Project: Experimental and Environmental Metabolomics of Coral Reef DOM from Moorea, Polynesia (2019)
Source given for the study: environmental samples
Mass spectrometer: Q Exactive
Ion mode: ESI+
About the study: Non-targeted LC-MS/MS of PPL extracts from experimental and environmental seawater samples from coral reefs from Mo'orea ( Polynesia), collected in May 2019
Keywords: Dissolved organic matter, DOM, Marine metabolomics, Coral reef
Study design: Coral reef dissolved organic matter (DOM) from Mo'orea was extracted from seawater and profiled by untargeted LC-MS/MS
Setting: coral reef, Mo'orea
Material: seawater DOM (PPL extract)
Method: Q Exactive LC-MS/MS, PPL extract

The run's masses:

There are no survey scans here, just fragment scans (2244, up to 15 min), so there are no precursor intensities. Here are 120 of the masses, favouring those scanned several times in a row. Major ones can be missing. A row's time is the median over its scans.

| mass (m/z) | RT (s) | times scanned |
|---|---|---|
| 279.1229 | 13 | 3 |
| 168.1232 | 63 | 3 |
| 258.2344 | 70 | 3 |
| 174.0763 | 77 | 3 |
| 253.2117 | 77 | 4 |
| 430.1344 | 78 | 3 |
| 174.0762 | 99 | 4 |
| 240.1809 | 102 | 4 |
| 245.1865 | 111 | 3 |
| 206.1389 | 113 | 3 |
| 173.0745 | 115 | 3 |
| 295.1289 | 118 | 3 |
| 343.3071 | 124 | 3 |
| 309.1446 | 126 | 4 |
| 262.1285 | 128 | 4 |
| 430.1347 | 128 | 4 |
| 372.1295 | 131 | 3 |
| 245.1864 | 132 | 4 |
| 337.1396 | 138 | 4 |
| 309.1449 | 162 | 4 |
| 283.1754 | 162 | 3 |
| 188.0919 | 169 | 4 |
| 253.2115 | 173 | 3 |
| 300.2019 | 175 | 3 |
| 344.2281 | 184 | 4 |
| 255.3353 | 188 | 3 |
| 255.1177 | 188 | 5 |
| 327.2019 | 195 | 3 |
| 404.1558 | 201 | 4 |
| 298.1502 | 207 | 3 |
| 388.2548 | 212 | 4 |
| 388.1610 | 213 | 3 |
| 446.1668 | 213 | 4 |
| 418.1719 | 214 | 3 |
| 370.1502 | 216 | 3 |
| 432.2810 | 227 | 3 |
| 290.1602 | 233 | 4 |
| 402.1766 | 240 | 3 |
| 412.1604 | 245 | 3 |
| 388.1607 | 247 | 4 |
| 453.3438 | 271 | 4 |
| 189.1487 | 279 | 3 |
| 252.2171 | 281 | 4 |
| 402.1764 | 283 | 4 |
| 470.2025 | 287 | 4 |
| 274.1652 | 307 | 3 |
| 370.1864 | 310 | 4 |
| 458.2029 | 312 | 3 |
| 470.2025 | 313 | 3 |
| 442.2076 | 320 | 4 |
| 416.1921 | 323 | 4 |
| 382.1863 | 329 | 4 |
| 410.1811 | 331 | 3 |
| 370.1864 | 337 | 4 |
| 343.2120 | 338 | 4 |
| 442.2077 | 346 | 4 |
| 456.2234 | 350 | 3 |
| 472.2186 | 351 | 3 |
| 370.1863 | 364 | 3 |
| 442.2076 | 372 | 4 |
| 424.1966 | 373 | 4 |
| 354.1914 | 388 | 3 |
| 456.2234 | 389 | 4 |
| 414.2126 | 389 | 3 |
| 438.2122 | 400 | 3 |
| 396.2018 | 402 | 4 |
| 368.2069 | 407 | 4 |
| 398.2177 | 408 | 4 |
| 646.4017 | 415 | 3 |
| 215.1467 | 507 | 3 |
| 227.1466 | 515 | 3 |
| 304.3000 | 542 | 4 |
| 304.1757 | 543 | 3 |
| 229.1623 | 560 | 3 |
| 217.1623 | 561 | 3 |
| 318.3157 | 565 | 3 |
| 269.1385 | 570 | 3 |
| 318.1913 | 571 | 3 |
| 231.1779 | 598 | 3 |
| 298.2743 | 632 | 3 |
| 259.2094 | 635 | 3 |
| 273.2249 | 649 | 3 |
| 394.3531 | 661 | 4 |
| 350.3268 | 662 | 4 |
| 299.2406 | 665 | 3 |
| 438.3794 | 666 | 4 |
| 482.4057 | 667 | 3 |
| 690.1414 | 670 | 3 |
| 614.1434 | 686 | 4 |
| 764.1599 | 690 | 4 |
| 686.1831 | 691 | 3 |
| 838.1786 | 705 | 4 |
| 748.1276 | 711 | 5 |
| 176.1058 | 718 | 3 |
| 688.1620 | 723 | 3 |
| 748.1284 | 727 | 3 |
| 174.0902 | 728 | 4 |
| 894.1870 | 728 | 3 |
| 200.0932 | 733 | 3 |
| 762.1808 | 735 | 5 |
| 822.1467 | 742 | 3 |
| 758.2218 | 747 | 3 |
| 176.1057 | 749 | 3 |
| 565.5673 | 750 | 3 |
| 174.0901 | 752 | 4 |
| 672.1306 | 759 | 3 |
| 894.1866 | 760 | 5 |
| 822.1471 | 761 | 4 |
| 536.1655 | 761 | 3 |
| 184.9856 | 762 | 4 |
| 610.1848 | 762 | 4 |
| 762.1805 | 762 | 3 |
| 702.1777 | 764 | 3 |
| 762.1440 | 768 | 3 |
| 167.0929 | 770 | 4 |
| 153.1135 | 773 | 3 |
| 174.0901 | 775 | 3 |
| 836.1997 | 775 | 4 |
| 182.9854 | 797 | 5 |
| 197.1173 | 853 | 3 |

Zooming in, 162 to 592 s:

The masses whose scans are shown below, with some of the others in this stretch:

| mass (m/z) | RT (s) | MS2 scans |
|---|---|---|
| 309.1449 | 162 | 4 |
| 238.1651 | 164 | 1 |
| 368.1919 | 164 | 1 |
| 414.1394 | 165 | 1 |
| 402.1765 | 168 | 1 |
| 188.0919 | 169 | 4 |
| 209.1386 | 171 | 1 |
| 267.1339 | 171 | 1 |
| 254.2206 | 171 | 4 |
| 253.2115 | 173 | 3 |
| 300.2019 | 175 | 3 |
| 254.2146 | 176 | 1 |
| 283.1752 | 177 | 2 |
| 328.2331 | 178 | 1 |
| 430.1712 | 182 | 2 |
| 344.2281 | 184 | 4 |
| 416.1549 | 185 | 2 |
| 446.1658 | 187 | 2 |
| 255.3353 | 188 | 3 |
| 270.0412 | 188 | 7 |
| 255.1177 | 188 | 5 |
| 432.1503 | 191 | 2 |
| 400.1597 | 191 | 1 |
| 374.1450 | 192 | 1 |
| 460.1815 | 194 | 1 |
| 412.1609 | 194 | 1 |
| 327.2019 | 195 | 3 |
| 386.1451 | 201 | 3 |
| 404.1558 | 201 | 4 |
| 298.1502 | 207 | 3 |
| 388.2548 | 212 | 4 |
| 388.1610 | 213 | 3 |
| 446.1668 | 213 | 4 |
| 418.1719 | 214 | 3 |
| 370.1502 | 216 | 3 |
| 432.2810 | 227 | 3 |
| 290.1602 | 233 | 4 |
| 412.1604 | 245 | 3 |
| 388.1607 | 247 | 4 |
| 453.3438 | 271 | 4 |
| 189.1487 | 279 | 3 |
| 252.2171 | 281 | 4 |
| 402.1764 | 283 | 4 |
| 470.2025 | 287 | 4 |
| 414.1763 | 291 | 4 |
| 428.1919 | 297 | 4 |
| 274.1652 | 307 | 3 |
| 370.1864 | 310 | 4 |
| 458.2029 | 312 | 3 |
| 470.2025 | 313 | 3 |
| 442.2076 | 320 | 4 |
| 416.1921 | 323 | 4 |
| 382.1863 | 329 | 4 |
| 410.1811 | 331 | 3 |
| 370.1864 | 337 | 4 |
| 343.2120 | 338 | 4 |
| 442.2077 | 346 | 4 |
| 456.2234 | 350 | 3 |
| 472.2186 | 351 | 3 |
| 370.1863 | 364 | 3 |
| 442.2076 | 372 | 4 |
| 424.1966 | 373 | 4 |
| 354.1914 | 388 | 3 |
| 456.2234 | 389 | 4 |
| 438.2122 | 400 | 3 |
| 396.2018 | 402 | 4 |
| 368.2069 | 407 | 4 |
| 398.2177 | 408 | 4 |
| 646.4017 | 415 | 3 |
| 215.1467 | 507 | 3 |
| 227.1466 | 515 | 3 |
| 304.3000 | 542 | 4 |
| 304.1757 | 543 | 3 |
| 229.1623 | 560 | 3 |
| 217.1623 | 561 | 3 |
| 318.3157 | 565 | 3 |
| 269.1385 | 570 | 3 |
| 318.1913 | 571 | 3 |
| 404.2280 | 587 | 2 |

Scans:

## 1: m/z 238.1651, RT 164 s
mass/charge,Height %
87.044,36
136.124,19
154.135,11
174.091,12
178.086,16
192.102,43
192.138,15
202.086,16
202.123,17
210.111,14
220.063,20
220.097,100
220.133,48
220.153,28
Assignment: Best ion formula, uncertain: C10H24NO5+. Another ion of the same compound would help confirm this.

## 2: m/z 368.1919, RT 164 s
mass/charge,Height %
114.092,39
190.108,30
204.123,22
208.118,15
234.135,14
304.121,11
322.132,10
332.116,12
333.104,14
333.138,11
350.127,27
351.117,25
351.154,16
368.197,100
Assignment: Low-mass fragments fit 114.092 C6H12NO+.

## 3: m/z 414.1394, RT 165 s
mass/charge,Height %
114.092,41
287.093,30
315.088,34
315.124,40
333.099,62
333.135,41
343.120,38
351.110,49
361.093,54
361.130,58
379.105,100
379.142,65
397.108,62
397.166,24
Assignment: Fragments: 361.093 C18H17O8+, 333.099 C17H17O7+, 315.088 C17H15O6+. Composition C18H24NO10+; not identified further.

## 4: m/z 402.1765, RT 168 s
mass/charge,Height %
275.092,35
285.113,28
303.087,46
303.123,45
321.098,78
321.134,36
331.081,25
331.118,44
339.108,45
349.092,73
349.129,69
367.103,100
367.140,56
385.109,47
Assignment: Precursor loses H2O + NH3 to 367.140. Assigned product ions: 367.140 C18H23O8+, 349.129 C18H21O7+, 321.098 C16H17O7+. C18H28NO9+; most likely C18H24O9 as [M+NH4]+. No structure assigned. Confidence 0.98.

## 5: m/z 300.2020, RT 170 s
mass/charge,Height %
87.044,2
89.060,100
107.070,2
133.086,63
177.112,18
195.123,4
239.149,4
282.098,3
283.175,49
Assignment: Assigned product ions: 283.175 C12H27O7+, 195.123 C8H19O5+, 133.086 C6H13O3+, 89.060 C4H9O2+. [M+NH4]+ of C12H26O7: Hexaethylene glycol, OCCOCCOCCOCCOCCOCCO. Confidence 0.95. Likely class: Organooxygen compounds.
Possible structures for C12H26O7 [M+NH4]+ (probability):
  0.95 Hexaethylene glycol, OCCOCCOCCOCCOCCOCCO
  0.05 not listed

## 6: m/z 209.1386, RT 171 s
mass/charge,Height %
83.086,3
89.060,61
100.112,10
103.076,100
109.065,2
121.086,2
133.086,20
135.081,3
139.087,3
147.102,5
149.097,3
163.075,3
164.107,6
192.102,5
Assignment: Assigned product ions: 147.102 C7H15O3+, 133.086 C6H13O3+, 103.076 C5H11O2+, 89.060 C4H9O2+. Likely COCCOCCOCCOCCO (C9H20O5, [M+H]+). Confidence 0.81. Likely class: Organooxygen compounds.
Possible structures for C9H20O5 [M+H]+ (probability):
  0.81 COCCOCCOCCOCCO
  0.19 not listed

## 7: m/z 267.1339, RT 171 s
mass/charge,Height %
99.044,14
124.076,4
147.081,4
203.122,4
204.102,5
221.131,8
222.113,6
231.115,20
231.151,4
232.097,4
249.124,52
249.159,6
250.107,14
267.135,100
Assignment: Precursor loses NH3 to 250.107, H2O to 249.124, CH3NO to 222.113. Assigned ions: 250.107 C13H16NO4+, 249.124 C13H17N2O3+, 222.113 C12H16NO3+, 99.044 C5H7O2+. C13H19N2O4+; most likely C13H18N2O4 as [M+H]+. No structure assigned. Confidence 0.77.

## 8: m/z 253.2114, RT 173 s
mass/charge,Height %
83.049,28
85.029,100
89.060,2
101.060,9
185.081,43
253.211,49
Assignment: No annotation.

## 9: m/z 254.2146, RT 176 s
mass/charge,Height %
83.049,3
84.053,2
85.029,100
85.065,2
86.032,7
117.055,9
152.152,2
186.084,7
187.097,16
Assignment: Not annotated.

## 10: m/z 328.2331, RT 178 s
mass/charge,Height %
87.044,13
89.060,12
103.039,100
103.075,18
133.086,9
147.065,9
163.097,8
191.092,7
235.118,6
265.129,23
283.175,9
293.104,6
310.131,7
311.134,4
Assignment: Fragment formulas: 103.075 C5H11O2+, 103.039 C4H7O3+, 87.044 C4H7O2+. C14H34NO7+; most likely C14H30O7 as [M+NH4]+. No structure assigned. Confidence 0.90. Likely class: Organooxygen compounds.

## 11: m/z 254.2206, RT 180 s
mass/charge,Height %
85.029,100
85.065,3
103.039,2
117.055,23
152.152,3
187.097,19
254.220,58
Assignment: Unassigned.

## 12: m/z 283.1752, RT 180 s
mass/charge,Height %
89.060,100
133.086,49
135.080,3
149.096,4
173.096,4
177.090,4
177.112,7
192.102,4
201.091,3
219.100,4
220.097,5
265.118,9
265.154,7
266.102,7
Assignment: Elutes with scan 5, and the two masses fit one molecule, C12H26O7, as [M+NH4]+ there and [M+H]+ here. Fragments: 133.086 C6H13O3+, 89.060 C4H9O2+. Likely Hexaethylene glycol, OCCOCCOCCOCCOCCOCCO (C12H26O7, [M+H]+). Confidence 0.81. Likely class: Organooxygen compounds.
Possible structures for C12H26O7 [M+H]+ (probability):
  0.81 Hexaethylene glycol, OCCOCCOCCOCCOCCOCCO
  0.19 not listed

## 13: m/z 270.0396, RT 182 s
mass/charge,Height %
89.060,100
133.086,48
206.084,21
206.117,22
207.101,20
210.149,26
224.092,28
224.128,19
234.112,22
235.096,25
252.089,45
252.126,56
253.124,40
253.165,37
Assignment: Low-mass fragments fit 133.086 C6H13O3+, 89.060 C4H9O2+. Often a marker: 133.086 (polyethylene glycol unit), 89.060 (polyethylene glycol unit); isomers are possible.

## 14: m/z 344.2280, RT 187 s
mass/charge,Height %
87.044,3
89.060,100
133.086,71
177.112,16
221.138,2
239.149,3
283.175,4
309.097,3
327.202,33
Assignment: Assigned product ions: 327.202 C14H31O8+, 133.086 C6H13O3+, 89.060 C4H9O2+. [M+NH4]+ of C14H30O8: heptaethylene glycol, OCCOCCOCCOCCOCCOCCOCCO. Confidence 0.96. Likely class: Organooxygen compounds.
Possible structures for C14H30O8 [M+NH4]+ (probability):
  0.96 heptaethylene glycol, OCCOCCOCCOCCOCCOCCOCCO
  0.04 not listed

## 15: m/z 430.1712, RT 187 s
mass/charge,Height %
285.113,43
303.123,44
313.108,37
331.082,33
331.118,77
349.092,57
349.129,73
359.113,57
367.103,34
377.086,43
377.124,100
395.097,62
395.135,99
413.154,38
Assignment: C19H28NO10+; most likely C19H24O10 as [M+NH4]+. No structure assigned. Confidence 0.99.

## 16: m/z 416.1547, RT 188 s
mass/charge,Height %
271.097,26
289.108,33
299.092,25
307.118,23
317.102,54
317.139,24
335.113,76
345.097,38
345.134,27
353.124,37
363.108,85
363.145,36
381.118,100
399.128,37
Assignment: Fragments: 381.118 C18H21O9+, 363.108 C18H19O8+, 335.113 C17H19O7+, 317.102 C17H17O6+. C18H26NO10+; most likely C18H22O10 as [M+NH4]+. No structure assigned. Confidence 0.99.

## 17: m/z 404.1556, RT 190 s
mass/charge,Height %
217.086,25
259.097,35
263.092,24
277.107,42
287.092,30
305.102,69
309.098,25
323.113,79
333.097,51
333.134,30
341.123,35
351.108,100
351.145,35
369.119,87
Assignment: Fragments: 369.119 C17H21O9+, 351.108 C17H19O8+, 323.113 C16H19O7+, 305.102 C16H17O6+. C17H26NO10+; most likely C17H22O10 as [M+NH4]+. No structure assigned. Confidence 0.99.

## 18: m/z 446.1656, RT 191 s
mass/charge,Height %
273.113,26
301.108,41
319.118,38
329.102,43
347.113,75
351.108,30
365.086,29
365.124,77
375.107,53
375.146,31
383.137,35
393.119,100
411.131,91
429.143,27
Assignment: Assigned ions: 393.119 C19H21O9+, 365.124 C18H21O8+, 347.113 C18H19O7+. C19H28NO11+; most likely C19H24O11 as [M+NH4]+. No structure assigned. Confidence 0.98.

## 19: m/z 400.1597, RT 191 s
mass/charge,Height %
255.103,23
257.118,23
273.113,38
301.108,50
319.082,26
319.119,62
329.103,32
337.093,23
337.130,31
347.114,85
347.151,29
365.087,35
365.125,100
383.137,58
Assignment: Peaks explained: 347.114 C18H19O7+, 329.103 C18H17O6+, 301.108 C17H17O5+, 273.113 C16H17O4+. C18H26NO9+; most likely C18H22O9 as [M+NH4]+. No structure assigned. Confidence 0.99.

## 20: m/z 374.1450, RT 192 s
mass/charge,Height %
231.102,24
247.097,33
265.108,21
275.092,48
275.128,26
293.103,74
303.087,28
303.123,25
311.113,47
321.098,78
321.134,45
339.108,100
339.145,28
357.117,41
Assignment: Peaks explained: 339.108 C16H19O8+, 321.098 C16H17O7+. C16H24NO9+; most likely C16H20O9 as [M+NH4]+. No structure assigned. Confidence 0.99.

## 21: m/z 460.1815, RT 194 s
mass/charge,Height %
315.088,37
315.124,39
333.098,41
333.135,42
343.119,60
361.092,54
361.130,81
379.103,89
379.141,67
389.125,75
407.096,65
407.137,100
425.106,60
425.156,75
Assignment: Assigned product ions: 389.125 C20H21O8+, 379.103 C18H19O9+, 361.092 C18H17O8+, 343.119 C19H19O6+. C20H30NO11+; most likely C20H26O11 as [M+NH4]+. No structure assigned.

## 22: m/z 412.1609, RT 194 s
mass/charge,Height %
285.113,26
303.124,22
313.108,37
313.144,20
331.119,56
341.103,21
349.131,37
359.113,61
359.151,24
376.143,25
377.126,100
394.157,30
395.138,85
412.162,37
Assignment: Fragment formulas: 359.113 C19H19O7+, 341.103 C19H17O6+, 331.119 C18H19O6+, 313.108 C18H17O5+, 303.124 C17H19O5+, 285.113 C17H17O4+. C19H26NO9+; most likely C19H22O9 as [M+NH4]+. No structure assigned. Confidence 0.95.

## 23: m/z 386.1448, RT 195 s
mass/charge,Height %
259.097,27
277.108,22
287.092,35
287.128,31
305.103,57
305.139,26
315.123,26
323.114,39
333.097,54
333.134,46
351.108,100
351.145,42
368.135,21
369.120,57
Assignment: Fragment formulas: 369.120 C17H21O9+, 351.108 C17H19O8+, 333.097 C17H17O7+, 305.103 C16H17O6+. Composition C17H24NO9+; not identified further. Confidence 1.00.

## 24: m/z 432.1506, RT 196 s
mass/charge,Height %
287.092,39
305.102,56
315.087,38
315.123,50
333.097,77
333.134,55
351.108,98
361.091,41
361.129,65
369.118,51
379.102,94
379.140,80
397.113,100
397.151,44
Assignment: Peaks explained: 397.113 C18H21O10+, 351.108 C17H19O8+. C18H26NO11+; most likely C18H22O11 as [M+NH4]+. No structure assigned. Confidence 0.91.

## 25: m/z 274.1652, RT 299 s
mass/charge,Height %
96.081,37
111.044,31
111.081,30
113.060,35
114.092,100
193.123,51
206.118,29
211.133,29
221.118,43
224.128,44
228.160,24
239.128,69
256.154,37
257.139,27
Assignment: Fragments: 256.154 C13H22NO4+, 239.128 C13H19O4+, 224.128 C12H18NO3+, 221.118 C13H17O3+, 193.123 C12H17O2+, 113.060 C6H9O2+. Composition C13H24NO5+; not identified further. Confidence 0.99.

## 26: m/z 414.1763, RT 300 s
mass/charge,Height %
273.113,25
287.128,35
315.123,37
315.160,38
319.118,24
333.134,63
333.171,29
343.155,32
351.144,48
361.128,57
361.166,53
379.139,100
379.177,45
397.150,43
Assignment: Assigned product ions: 397.150 C19H25O9+, 379.139 C19H23O8+, 361.128 C19H21O7+, 351.144 C18H23O7+, 333.134 C18H21O6+, 315.123 C18H19O5+. C19H28NO9+; most likely C19H24O9 as [M+NH4]+. No structure assigned. Confidence 0.99.

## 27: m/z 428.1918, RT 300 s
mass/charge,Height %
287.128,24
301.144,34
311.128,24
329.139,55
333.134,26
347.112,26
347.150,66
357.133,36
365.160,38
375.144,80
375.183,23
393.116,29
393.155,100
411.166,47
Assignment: Fragments: 411.166 C20H27O9+, 393.155 C20H25O8+, 375.144 C20H23O7+, 365.160 C19H25O7+, 347.150 C19H23O6+, 329.139 C19H21O5+. C20H30NO9+; most likely C20H26O9 as [M+NH4]+. No structure assigned. Confidence 0.98.

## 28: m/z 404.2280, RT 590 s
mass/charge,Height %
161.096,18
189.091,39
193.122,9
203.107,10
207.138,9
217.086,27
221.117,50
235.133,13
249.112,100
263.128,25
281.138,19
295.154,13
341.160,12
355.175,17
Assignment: Assigned ions: 221.117 C13H17O3+, 217.086 C13H13O3+, 189.091 C12H13O2+. C19H34NO8+; most likely C19H30O8 as [M+NH4]+. No structure assigned. Confidence 0.97.

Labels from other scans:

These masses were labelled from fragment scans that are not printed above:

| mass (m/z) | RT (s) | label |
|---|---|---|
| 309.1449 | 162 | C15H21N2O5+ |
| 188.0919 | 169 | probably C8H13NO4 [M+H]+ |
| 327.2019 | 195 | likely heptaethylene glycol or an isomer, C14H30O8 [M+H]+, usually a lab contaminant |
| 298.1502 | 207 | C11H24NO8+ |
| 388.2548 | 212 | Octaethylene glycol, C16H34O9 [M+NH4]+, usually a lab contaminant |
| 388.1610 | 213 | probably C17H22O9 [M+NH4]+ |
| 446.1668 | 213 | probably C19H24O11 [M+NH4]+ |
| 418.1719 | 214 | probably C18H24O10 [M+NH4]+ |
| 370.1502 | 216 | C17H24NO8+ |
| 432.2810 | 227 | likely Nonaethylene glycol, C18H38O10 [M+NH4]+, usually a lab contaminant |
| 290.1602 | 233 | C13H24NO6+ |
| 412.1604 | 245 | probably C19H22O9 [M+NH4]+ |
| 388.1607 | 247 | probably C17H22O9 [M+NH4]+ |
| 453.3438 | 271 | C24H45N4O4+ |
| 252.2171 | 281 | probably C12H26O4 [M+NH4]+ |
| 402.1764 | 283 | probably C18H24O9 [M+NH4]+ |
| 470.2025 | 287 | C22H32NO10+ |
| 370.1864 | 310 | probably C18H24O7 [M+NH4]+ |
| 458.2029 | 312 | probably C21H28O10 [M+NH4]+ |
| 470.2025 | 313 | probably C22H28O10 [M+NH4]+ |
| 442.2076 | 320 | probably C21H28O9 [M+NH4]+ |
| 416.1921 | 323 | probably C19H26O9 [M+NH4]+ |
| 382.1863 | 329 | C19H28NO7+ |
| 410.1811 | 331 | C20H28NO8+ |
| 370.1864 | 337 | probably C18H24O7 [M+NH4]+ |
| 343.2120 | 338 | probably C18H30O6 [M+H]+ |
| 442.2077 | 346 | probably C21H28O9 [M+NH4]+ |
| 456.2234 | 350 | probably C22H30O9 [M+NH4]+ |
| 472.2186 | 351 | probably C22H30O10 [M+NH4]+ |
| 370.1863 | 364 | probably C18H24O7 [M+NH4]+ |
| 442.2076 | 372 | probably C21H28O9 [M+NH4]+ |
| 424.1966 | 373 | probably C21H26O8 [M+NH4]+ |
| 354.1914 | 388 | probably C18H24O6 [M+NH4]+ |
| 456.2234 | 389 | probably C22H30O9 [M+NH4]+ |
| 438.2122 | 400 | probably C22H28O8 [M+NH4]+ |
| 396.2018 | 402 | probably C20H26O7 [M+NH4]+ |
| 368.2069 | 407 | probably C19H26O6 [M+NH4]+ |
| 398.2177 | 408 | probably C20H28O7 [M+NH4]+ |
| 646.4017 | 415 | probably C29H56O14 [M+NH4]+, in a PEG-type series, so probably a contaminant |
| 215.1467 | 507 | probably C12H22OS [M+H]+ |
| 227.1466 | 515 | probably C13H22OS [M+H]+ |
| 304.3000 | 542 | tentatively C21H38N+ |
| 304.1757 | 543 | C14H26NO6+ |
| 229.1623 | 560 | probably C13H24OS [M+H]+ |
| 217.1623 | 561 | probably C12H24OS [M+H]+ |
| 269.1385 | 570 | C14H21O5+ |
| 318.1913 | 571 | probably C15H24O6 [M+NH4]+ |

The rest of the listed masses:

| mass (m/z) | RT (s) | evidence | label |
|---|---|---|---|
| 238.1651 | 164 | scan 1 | tentatively C10H24NO5+ |
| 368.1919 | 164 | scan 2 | not assigned |
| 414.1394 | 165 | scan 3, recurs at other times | probably C18H24NO10+ (perhaps background, or a peak's tail) |
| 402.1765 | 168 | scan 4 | probably C18H24O9 [M+NH4]+ |
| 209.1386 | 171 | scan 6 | likely COCCOCCOCCOCCO, C9H20O5 [M+H]+, usually a lab contaminant |
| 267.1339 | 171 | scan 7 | probably C13H18N2O4 [M+H]+ |
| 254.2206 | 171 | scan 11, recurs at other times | not assigned (perhaps background, or a peak's tail) |
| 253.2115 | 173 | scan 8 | not assigned |
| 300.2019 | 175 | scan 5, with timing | probably [M+NH4]+ of the molecule that gives 283.1752 (likely Hexaethylene glycol), usually a lab contaminant |
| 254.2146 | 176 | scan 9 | not assigned |
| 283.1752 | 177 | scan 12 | likely Hexaethylene glycol, C12H26O7 [M+H]+, usually a lab contaminant |
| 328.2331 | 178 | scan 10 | probably C14H30O7 [M+NH4]+ |
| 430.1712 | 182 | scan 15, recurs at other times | probably C19H24O10 [M+NH4]+ (perhaps background, or a peak's tail) |
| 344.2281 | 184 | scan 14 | heptaethylene glycol, C14H30O8 [M+NH4]+, usually a lab contaminant |
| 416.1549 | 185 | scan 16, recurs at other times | probably C18H22O10 [M+NH4]+ (perhaps background, or a peak's tail) |
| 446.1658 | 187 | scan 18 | probably C19H24O11 [M+NH4]+ |
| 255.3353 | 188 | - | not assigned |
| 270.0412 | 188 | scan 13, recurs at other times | not assigned (perhaps background, or a peak's tail) |
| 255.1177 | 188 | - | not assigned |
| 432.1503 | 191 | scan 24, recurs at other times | probably C18H22O11 [M+NH4]+ (perhaps background, or a peak's tail) |
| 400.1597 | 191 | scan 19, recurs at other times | probably C18H22O9 [M+NH4]+ (perhaps background, or a peak's tail) |
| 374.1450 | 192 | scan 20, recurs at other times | probably C16H20O9 [M+NH4]+ (perhaps background, or a peak's tail) |
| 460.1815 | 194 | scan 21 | probably C20H26O11 [M+NH4]+ |
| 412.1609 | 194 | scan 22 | probably C19H22O9 [M+NH4]+ |
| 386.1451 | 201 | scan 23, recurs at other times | C17H24NO9+ (perhaps background, or a peak's tail) |
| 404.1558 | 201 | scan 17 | probably C17H22O10 [M+NH4]+ |
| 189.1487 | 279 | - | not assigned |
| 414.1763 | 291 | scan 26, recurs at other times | probably C19H24O9 [M+NH4]+ (perhaps background, or a peak's tail) |
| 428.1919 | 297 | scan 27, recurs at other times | probably C20H26O9 [M+NH4]+ (perhaps background, or a peak's tail) |
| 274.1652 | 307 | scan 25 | C13H24NO5+ |
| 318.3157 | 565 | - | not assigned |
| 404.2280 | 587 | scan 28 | probably C19H30O8 [M+NH4]+ |

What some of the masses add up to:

- At 177 s, 2 masses probably come from one molecule, likely Hexaethylene glycol (C12H26O7), usually a lab contaminant: 283.1752 [M+H]+ and 300.2019 [M+NH4]+.